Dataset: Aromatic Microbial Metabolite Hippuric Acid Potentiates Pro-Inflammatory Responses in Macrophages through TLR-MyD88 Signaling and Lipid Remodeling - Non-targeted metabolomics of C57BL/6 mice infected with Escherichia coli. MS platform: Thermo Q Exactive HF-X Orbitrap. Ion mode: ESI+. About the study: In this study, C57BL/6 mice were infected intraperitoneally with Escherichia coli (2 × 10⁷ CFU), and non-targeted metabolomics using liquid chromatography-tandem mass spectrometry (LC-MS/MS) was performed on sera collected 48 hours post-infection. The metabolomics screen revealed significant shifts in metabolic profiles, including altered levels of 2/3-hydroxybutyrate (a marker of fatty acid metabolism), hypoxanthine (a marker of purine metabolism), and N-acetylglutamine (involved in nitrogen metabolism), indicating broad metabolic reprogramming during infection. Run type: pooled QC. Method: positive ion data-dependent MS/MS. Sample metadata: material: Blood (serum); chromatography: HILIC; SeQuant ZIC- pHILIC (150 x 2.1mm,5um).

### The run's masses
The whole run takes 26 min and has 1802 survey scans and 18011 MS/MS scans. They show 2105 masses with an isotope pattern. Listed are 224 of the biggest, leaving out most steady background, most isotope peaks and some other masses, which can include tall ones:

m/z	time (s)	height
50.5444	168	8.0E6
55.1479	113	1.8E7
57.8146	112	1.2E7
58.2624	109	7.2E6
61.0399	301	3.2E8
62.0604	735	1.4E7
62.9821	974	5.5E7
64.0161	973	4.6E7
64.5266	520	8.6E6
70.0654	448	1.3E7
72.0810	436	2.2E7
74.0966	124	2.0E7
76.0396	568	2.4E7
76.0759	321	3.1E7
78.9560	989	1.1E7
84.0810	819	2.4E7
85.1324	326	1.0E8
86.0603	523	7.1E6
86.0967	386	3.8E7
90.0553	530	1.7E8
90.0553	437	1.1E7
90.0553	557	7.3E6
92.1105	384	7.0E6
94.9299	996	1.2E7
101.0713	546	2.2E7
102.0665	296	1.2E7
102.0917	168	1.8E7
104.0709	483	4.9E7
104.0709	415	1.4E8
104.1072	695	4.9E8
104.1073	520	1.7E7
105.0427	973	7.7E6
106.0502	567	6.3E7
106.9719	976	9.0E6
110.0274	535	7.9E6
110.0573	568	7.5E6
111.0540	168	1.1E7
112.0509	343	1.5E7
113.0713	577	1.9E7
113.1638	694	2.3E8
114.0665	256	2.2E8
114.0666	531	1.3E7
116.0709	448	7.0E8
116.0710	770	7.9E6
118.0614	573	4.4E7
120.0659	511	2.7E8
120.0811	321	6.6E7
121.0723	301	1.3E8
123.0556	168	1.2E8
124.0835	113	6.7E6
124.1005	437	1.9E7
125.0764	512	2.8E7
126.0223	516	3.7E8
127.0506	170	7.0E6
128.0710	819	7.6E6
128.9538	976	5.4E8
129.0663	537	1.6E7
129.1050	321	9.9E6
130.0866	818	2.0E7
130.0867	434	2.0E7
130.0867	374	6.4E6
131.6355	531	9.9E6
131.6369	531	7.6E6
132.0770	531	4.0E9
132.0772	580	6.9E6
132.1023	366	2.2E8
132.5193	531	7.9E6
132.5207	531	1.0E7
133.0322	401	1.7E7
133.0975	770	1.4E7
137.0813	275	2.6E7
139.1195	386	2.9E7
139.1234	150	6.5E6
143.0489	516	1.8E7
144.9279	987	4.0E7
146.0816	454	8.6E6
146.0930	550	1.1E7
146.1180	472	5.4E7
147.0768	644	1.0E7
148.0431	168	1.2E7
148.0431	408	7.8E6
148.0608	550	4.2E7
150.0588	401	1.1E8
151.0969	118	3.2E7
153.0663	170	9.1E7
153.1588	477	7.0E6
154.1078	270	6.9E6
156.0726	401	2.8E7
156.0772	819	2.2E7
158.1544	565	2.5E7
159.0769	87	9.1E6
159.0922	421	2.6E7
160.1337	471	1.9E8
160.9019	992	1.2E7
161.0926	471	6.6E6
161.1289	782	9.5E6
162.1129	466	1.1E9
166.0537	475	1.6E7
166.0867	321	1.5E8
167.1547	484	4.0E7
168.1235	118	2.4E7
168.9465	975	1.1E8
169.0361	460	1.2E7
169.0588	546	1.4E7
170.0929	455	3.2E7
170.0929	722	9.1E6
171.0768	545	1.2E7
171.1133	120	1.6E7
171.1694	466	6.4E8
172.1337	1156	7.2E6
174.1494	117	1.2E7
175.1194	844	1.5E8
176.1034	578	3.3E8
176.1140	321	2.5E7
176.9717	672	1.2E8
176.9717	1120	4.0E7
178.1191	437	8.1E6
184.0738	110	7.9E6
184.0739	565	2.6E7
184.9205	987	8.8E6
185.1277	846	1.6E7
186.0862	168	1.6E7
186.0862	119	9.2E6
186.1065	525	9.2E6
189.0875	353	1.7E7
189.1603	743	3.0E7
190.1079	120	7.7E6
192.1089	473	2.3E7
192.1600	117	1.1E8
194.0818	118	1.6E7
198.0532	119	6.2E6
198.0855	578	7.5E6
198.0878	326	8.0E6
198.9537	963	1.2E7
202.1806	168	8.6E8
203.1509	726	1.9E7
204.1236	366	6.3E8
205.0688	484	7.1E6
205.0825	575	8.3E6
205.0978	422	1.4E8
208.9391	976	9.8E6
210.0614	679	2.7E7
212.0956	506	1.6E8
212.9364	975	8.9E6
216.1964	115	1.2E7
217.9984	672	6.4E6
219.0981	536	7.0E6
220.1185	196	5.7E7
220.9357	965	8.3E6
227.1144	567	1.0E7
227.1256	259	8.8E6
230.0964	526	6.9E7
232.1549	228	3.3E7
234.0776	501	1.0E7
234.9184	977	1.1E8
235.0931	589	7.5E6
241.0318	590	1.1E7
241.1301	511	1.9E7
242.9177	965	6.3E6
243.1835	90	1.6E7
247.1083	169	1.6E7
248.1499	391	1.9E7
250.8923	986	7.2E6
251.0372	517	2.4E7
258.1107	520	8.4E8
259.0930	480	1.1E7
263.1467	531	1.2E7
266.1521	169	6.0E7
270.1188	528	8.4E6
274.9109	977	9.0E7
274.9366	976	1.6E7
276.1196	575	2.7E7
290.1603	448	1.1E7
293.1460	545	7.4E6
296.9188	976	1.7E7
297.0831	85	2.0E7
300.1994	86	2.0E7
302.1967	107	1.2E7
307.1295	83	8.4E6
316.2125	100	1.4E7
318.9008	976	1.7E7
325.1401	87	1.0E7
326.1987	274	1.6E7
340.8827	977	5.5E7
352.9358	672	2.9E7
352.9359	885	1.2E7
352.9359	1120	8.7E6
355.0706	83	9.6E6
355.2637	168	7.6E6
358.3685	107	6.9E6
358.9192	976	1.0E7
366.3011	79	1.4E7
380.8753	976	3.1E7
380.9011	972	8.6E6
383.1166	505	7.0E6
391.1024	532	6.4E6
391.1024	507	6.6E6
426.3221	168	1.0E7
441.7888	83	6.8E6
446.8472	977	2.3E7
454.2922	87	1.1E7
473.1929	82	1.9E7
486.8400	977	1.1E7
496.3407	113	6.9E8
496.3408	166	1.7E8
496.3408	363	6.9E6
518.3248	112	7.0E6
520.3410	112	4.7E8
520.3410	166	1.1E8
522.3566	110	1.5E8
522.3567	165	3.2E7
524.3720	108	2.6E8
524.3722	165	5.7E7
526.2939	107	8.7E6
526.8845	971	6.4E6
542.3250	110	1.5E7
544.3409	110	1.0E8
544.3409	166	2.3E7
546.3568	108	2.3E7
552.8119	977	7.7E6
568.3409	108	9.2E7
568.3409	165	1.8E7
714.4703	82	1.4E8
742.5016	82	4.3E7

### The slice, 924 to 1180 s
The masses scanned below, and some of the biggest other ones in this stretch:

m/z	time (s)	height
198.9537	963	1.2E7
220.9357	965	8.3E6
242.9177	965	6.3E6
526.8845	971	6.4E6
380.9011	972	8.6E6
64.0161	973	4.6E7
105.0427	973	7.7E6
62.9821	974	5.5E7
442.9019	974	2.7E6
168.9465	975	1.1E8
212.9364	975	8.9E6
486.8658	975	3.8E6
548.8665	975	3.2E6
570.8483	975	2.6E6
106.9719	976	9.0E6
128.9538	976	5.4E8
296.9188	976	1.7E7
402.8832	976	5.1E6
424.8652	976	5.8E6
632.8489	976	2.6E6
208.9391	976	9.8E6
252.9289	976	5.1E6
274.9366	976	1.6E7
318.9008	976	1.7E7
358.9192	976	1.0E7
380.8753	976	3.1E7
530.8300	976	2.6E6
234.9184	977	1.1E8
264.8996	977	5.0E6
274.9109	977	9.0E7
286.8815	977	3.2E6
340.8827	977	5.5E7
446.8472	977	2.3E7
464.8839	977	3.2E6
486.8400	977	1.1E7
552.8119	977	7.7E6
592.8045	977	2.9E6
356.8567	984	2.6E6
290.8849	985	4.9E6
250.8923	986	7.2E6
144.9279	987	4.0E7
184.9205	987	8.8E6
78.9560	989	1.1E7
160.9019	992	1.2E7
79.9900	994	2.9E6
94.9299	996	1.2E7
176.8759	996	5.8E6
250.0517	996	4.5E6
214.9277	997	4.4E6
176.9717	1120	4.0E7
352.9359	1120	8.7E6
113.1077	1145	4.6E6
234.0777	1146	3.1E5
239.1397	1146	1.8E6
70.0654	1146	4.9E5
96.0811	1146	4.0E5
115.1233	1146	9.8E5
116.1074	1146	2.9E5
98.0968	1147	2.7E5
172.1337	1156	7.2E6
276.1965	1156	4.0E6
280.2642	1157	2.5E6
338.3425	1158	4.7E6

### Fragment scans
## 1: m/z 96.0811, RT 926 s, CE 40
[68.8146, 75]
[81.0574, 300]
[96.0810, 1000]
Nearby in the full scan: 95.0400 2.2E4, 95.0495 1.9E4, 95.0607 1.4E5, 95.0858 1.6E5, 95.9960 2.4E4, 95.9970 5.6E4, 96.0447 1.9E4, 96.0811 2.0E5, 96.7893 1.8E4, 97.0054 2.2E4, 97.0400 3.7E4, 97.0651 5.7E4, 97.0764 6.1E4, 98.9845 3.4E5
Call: Ion C6H10N+, likely [M+H]+ of C6H9N; structure open. A better scan would help confirm this. Confidence 0.73.
Structure candidates for C6H9N [M+H]+, most likely first:
2,5-Dimethyl-1H-pyrrole, Cc1ccc(C)[nH]1: 37%
something else: 63%

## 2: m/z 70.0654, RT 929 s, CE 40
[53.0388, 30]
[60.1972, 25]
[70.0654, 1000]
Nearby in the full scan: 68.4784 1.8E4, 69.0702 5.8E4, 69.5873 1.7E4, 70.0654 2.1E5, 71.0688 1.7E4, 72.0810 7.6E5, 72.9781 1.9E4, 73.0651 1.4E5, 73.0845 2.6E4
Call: The ion is C4H8N+. Another ion of the same compound would help confirm this. Confidence 0.97.
Peak formulas, by exact mass:
53.0388 C4H5+ (NH3 lost)
70.0654 precursor

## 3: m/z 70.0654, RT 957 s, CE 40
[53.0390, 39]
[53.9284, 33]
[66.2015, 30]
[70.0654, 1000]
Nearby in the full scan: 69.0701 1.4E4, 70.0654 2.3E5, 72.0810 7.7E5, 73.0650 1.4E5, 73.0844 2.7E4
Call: The ion is C4H8N+. Possibly formed in the source.

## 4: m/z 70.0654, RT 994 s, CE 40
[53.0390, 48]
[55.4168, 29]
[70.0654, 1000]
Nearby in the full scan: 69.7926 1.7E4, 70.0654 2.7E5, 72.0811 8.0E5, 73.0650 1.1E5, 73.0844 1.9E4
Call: Ion formula probably C4H8N+. Another ion of the same compound would help confirm this. Confidence 0.89.
Peak formulas, by exact mass:
53.0390 C4H5+ (NH3 lost)
70.0654 precursor

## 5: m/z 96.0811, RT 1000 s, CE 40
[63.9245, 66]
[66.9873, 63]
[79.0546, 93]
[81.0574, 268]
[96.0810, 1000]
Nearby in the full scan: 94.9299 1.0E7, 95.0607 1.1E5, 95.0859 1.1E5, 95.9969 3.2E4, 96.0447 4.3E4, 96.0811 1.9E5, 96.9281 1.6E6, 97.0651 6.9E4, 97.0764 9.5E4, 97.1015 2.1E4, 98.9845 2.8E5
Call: Ion C6H10N+, likely [M+H]+ of C6H9N; structure open. Confidence 0.78.
Peak formulas, by exact mass:
79.0546 C6H7+ (NH3 lost)
96.0810 precursor
Structure candidates for C6H9N [M+H]+, most likely first:
2,5-Dimethyl-1H-pyrrole, Cc1ccc(C)[nH]1: 37%
something else: 63%

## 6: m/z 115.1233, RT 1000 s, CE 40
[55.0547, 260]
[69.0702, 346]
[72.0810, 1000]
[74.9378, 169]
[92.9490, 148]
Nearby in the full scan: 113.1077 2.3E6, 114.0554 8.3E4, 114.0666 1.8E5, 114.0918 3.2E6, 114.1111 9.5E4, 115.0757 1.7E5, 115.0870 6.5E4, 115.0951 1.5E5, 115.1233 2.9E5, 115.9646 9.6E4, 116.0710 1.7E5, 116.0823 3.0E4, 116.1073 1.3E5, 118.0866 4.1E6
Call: The ion is C6H15N2+. Confidence 1.00.
Peak formulas, by exact mass:
55.0547 C4H7+ (C2H8N2 lost)
69.0702 C5H9+ (CH6N2 lost)
72.0810 C4H10N+ (C2H5N lost)
Structure candidates for C6H14N2 [M+H]+, most likely first:
1-ethylpiperazine, CCN1CCNCC1: 14%
1,2-diethyl-3-methyldiaziridine, CCN1C(C)N1CC: 5%
something else: 81%

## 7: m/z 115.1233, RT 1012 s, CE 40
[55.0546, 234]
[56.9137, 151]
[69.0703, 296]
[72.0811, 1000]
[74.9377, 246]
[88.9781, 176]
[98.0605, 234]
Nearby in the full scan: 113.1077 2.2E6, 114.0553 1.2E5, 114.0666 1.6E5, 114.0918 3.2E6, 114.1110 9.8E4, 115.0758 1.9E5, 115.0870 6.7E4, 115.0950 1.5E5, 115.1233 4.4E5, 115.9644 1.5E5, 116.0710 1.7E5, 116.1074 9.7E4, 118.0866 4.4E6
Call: Ion C6H15N2+, likely [M+H]+ of C6H14N2; structure open. Confidence 0.78.
Peak formulas, by exact mass:
55.0546 C4H7+ (C2H8N2 lost)
69.0703 C5H9+ (CH6N2 lost)
72.0811 C4H10N+ (C2H5N lost)

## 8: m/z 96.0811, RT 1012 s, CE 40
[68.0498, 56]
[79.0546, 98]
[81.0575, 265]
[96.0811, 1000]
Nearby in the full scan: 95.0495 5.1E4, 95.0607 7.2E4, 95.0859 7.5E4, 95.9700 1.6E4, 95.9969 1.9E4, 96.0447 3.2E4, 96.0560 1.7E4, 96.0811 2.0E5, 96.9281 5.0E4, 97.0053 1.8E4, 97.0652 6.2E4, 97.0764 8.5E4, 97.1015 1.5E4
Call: Ion C6H10N+, likely [M+H]+ of C6H9N; structure open. Confidence 0.94.
Peak formulas, by exact mass:
68.0498 C4H6N+ (C2H4 lost)
79.0546 C6H7+ (NH3 lost)
96.0811 precursor
Structure candidates for C6H9N [M+H]+, most likely first:
2,5-Dimethyl-1H-pyrrole, Cc1ccc(C)[nH]1: 29%
2,4-dimethyl-1H-pyrrole, Cc1c[nH]c(C)c1: 6%
2,3-dimethyl-1H-pyrrole, Cc1cc[nH]c1C: 5%
3,4-dimethyl-1H-pyrrole, Cc1c[nH]cc1C: 3%
something else: 57%

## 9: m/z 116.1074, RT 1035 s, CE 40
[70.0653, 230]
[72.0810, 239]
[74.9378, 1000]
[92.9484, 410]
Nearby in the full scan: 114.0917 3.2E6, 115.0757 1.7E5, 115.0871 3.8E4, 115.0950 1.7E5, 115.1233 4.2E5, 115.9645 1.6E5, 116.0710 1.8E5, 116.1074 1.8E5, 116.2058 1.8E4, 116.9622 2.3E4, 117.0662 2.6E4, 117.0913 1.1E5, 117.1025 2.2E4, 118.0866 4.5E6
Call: The ion is C6H14NO+. Much of the strong signal is not assigned to this ion. The spectrum may be mixed.

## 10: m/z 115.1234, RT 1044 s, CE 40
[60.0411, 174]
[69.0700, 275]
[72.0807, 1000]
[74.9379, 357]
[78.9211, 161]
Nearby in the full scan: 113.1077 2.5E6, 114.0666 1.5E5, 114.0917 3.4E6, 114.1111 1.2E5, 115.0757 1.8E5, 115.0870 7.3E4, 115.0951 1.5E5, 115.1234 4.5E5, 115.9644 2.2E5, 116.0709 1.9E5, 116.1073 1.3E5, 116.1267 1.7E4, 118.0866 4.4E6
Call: The ion is C6H15N2+. Confidence 0.99.
Peak formulas, by exact mass:
69.0700 C5H9+ (CH6N2 lost)
72.0807 C4H10N+ (C2H5N lost)
Structure candidates for C6H14N2 [M+H]+, most likely first:
1,4-Dimethylpiperazine, CN1CCN(C)CC1: 8%
1-ethylpiperazine, CCN1CCNCC1: 5%
1,2-diethyl-3-methyldiaziridine, CCN1C(C)N1CC: 3%
something else: 84%

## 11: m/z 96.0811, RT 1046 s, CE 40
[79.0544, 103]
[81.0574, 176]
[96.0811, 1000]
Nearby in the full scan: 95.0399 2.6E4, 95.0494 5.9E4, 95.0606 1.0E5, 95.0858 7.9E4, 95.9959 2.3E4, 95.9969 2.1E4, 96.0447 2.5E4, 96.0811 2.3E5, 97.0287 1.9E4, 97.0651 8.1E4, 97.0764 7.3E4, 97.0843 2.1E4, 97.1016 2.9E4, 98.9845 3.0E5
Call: Ion C6H10N+, likely [M+H]+ of C6H9N; structure open. Confidence 0.91.
Peak formulas, by exact mass:
79.0544 C6H7+ (NH3 lost)
96.0811 precursor
Structure candidates for C6H9N [M+H]+, most likely first:
2,5-Dimethyl-1H-pyrrole, Cc1ccc(C)[nH]1: 37%
2,4-dimethyl-1H-pyrrole, Cc1c[nH]c(C)c1: 7%
something else: 56%

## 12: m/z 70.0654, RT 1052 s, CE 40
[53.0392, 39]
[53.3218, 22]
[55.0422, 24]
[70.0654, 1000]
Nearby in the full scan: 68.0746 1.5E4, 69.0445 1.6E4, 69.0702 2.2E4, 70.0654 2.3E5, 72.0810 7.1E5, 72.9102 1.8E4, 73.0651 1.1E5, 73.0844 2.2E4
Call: The ion is C4H8N+. Confidence 0.99. Likely class: Organonitrogen compounds.
Peak formulas, by exact mass:
53.0392 C4H5+ (NH3 lost)
70.0654 precursor
Structure candidates for C4H7N [M+H]+, most likely first:
2-methylcycloprop-2-en-1-amine, CC1=CC1N: 8%
1-methylcycloprop-2-en-1-amine, CC1(N)C=C1: 7%
something else: 85%

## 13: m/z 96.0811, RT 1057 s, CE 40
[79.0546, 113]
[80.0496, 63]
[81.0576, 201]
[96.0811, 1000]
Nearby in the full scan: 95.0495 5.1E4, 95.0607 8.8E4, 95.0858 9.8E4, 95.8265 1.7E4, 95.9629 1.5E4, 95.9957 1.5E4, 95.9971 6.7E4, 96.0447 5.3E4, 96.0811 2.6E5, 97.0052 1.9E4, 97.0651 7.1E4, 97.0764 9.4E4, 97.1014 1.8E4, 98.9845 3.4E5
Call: Ion C6H10N+, likely [M+H]+ of C6H9N; structure open. Confidence 0.94.
Peak formulas, by exact mass:
79.0546 C6H7+ (NH3 lost)
80.0496 C5H6N+ (CH4 lost)
96.0811 precursor
Structure candidates for C6H9N [M+H]+, most likely first:
2,5-Dimethyl-1H-pyrrole, Cc1ccc(C)[nH]1: 29%
2,4-dimethyl-1H-pyrrole, Cc1c[nH]c(C)c1: 6%
2,3-dimethyl-1H-pyrrole, Cc1cc[nH]c1C: 5%
3,4-dimethyl-1H-pyrrole, Cc1c[nH]cc1C: 3%
something else: 57%

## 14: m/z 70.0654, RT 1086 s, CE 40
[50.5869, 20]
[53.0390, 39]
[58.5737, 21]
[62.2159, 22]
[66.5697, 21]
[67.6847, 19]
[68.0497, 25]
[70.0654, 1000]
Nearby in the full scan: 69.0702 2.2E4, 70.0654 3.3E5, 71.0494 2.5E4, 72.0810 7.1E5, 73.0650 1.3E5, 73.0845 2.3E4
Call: The ion is C4H8N+.

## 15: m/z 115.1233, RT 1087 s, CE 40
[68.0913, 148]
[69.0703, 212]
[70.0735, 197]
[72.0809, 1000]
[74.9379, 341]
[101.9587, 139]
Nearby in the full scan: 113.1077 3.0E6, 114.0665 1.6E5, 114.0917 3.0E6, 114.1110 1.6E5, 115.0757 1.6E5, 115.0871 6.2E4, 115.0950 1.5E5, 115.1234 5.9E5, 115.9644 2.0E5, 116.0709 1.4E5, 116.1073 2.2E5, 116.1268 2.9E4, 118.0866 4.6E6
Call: Ion C6H15N2+, likely [M+H]+ of C6H14N2; structure open. Confidence 0.76.
Peak formulas, by exact mass:
69.0703 C5H9+ (CH6N2 lost)
72.0809 C4H10N+ (C2H5N lost)

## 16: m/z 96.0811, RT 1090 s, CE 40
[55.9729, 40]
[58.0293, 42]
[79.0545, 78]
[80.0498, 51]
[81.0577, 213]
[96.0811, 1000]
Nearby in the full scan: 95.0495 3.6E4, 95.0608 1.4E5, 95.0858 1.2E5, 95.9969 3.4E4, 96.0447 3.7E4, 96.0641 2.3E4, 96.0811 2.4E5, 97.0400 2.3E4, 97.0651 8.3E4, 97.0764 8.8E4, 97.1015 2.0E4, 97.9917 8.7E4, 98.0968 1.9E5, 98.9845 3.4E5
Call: The ion is C6H10N+. Confidence 1.00.
Peak formulas, by exact mass:
79.0545 C6H7+ (NH3 lost)
80.0498 C5H6N+ (CH4 lost)
96.0811 precursor

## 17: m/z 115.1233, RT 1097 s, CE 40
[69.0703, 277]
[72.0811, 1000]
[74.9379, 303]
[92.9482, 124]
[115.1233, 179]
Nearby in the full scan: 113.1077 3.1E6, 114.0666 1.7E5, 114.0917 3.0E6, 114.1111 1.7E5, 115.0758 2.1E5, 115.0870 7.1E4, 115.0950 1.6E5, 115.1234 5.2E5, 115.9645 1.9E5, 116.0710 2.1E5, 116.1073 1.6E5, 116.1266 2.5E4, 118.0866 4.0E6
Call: The ion is C6H15N2+. Confidence 0.99.
Peak formulas, by exact mass:
69.0703 C5H9+ (CH6N2 lost)
72.0811 C4H10N+ (C2H5N lost)
115.1233 precursor
Structure candidates for C6H14N2 [M+H]+, most likely first:
1-ethylpiperazine, CCN1CCNCC1: 10%
1,2-diethyl-3-methyldiaziridine, CCN1C(C)N1CC: 3%
something else: 87%

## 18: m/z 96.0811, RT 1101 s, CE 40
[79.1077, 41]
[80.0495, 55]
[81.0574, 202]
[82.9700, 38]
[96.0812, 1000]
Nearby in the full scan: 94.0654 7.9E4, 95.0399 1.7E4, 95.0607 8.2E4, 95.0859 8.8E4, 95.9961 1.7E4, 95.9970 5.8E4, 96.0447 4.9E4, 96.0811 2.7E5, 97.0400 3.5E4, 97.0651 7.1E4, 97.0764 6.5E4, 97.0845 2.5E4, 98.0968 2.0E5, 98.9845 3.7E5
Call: Ion C6H10N+, likely [M+H]+ of C6H9N; structure open. Confidence 0.78.
Peak formulas, by exact mass:
80.0495 C5H6N+ (CH4 lost)
96.0812 precursor
Structure candidates for C6H9N [M+H]+, most likely first:
2,5-Dimethyl-1H-pyrrole, Cc1ccc(C)[nH]1: 37%
2-methylpenta-1,4-dien-3-imine, C=CC(=N)C(=C)C: 4%
3-methylidenepent-4-en-2-imine, C=CC(=C)C(C)=N: 3%
something else: 56%

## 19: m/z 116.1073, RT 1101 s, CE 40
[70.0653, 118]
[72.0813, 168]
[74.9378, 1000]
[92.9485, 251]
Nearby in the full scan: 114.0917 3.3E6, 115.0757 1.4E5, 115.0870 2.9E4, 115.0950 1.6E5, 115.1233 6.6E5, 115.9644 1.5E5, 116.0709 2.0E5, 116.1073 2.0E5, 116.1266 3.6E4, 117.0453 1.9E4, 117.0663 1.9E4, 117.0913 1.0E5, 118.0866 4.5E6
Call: The ion is C6H14NO+. Much of the strong signal is not assigned to this ion. The spectrum may be mixed.

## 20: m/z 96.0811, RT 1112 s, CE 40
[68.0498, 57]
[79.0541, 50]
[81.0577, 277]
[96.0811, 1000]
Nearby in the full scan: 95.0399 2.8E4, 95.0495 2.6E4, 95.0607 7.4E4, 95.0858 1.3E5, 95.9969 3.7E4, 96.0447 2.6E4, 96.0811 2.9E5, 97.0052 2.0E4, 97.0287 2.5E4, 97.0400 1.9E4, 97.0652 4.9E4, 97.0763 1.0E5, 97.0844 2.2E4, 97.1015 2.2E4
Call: Ion C6H10N+, likely [M+H]+ of C6H9N; structure open. Confidence 0.94.
Peak formulas, by exact mass:
68.0498 C4H6N+ (C2H4 lost)
79.0541 C6H7+ (NH3 lost)
96.0811 precursor
Structure candidates for C6H9N [M+H]+, most likely first:
2,5-Dimethyl-1H-pyrrole, Cc1ccc(C)[nH]1: 29%
2,4-dimethyl-1H-pyrrole, Cc1c[nH]c(C)c1: 6%
2,3-dimethyl-1H-pyrrole, Cc1cc[nH]c1C: 5%
3,4-dimethyl-1H-pyrrole, Cc1c[nH]cc1C: 3%
something else: 57%

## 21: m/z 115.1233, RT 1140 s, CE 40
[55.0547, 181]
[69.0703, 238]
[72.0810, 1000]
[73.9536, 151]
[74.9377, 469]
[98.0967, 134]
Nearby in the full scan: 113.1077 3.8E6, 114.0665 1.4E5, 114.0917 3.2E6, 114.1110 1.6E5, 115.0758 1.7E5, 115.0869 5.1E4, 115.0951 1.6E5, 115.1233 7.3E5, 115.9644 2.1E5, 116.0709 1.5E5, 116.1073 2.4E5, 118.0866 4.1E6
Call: Ion C6H15N2+, likely [M+H]+ of C6H14N2; structure open. Confidence 0.78.
Peak formulas, by exact mass:
55.0547 C4H7+ (C2H8N2 lost)
69.0703 C5H9+ (CH6N2 lost)
72.0810 C4H10N+ (C2H5N lost)
98.0967 C6H12N+ (NH3 lost)

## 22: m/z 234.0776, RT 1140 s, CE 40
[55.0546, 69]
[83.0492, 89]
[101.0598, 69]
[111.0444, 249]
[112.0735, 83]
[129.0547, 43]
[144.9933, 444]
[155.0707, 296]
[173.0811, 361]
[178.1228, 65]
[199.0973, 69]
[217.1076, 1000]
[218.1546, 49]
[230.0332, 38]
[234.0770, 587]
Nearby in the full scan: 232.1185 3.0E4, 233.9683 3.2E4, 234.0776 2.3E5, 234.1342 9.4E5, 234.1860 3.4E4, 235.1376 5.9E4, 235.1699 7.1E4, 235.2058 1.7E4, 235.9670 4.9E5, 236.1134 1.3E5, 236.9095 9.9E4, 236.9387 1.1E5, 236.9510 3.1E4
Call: Ion formula probably C7H17NNaO4S+. The spectrum may be mixed.

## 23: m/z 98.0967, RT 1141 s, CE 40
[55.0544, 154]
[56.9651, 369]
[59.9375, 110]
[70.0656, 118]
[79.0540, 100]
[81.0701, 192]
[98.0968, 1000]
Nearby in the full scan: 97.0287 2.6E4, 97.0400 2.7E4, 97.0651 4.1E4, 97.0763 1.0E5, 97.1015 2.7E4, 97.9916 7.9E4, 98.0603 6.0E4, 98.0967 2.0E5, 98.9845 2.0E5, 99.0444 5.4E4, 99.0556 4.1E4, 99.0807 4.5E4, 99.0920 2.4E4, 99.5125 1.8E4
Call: The ion is C6H12N+.

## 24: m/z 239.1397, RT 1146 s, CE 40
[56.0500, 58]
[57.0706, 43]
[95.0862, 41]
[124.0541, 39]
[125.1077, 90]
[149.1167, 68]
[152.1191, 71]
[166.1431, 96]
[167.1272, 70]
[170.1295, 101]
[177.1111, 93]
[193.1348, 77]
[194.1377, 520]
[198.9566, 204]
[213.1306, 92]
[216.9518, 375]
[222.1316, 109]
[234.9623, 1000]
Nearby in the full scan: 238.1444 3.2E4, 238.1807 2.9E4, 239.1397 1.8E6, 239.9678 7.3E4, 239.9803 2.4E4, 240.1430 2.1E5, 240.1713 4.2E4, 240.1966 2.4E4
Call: Ion formula probably C12H19N2O3+. The call may need more than this one scan. Much of the strong signal is not assigned to this ion.

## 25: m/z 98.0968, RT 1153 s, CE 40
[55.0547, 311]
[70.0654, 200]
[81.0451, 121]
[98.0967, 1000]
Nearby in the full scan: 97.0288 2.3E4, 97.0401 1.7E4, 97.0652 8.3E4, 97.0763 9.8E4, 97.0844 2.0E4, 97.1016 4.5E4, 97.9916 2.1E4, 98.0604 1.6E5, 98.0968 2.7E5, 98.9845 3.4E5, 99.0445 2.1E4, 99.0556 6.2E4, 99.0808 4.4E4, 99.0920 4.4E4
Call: The ion is C6H12N+. Confidence 0.98.
Peak formulas, by exact mass:
55.0547 C4H7+ (C2H5N lost)
70.0654 C4H8N+ (C2H4 lost)
98.0967 precursor
Structure candidates for C6H11N [M+H]+, most likely first:
1-cyclobutylaziridine, C1CC(N2CC2)C1: 7%
3-cyclopropylprop-1-en-2-amine, C=C(N)CC1CC1: 6%
(1-methylcyclobutyl)methanimine, CC1(C=N)CCC1: 3%
something else: 84%

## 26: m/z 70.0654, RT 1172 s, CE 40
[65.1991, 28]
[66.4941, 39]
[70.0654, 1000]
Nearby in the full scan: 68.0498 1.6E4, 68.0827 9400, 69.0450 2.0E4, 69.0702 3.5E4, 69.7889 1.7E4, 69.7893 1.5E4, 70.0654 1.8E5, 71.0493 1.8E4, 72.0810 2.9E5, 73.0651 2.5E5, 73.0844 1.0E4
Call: The ion is C4H8N+. Possibly formed in the source.

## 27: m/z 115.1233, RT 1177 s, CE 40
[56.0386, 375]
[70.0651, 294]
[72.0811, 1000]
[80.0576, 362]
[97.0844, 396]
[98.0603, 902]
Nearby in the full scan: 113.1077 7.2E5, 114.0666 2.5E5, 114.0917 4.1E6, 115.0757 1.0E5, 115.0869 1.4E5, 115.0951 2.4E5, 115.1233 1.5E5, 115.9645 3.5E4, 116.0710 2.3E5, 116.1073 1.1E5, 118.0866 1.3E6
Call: The ion is C6H15N2+. The spectrum may be mixed.

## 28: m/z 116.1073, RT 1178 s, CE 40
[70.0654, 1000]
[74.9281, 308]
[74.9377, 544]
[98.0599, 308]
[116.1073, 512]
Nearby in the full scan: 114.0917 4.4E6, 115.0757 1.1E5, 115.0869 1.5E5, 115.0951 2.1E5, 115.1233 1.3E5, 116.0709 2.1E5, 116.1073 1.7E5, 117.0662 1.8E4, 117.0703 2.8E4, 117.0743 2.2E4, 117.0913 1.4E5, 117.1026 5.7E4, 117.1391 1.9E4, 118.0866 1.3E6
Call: The ion is C6H14NO+. The spectrum may be mixed.

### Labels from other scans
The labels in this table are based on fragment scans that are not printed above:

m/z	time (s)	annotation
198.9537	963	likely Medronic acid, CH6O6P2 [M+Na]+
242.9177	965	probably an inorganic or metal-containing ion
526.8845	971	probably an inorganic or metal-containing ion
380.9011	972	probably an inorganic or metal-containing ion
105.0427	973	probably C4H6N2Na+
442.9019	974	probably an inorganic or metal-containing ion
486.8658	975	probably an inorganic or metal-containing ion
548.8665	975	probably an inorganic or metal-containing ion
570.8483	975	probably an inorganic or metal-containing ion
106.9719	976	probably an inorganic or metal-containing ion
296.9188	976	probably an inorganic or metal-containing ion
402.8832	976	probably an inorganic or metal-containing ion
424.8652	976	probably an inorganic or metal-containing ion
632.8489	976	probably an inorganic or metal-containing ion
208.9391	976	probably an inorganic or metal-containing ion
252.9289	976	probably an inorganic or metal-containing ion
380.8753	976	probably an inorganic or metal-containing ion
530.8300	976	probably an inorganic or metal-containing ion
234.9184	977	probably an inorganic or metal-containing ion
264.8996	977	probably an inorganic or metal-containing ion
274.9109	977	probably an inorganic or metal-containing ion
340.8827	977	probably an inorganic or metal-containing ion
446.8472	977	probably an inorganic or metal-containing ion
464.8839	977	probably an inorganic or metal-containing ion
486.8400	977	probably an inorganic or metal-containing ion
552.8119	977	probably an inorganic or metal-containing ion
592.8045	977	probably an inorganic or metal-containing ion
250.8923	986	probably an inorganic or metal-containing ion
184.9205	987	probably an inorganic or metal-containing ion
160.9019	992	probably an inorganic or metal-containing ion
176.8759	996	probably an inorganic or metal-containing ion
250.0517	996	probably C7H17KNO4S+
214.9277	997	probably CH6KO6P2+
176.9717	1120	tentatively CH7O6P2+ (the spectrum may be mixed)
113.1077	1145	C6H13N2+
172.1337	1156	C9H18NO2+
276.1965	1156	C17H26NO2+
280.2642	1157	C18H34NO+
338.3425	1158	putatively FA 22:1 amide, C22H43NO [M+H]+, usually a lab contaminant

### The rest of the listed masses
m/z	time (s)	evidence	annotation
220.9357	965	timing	probably [M+2Na-H]+ of the molecule that gives 198.9537 (likely Medronic acid)
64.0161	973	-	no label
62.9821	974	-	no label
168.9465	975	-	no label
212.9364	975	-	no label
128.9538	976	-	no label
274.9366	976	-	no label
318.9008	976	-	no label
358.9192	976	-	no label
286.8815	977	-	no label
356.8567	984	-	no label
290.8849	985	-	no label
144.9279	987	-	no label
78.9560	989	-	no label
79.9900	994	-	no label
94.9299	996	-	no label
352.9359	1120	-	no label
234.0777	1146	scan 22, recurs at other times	tentatively C7H17NNaO4S+ (the spectrum may be mixed) (perhaps background, or a peak's tail)
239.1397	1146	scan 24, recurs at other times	tentatively C12H19N2O3+ (the spectrum may be mixed) (perhaps background, or a peak's tail)
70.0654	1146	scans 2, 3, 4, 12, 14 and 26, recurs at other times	probably C4H8N+ (perhaps background, or a peak's tail)
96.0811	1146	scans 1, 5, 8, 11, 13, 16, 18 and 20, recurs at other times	probably C6H9N [M+H]+ (perhaps background, or a peak's tail)
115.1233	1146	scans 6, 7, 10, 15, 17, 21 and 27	probably C6H14N2 [M+H]+
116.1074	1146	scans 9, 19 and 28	probably C6H14NO+ (the spectrum may be mixed)
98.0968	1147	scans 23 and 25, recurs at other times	probably C6H12N+ (perhaps background, or a peak's tail)

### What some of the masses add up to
- At 963 s, 2 masses probably come from one molecule, likely Medronic acid (CH6O6P2): 198.9537 [M+Na]+ and 220.9357 [M+2Na-H]+.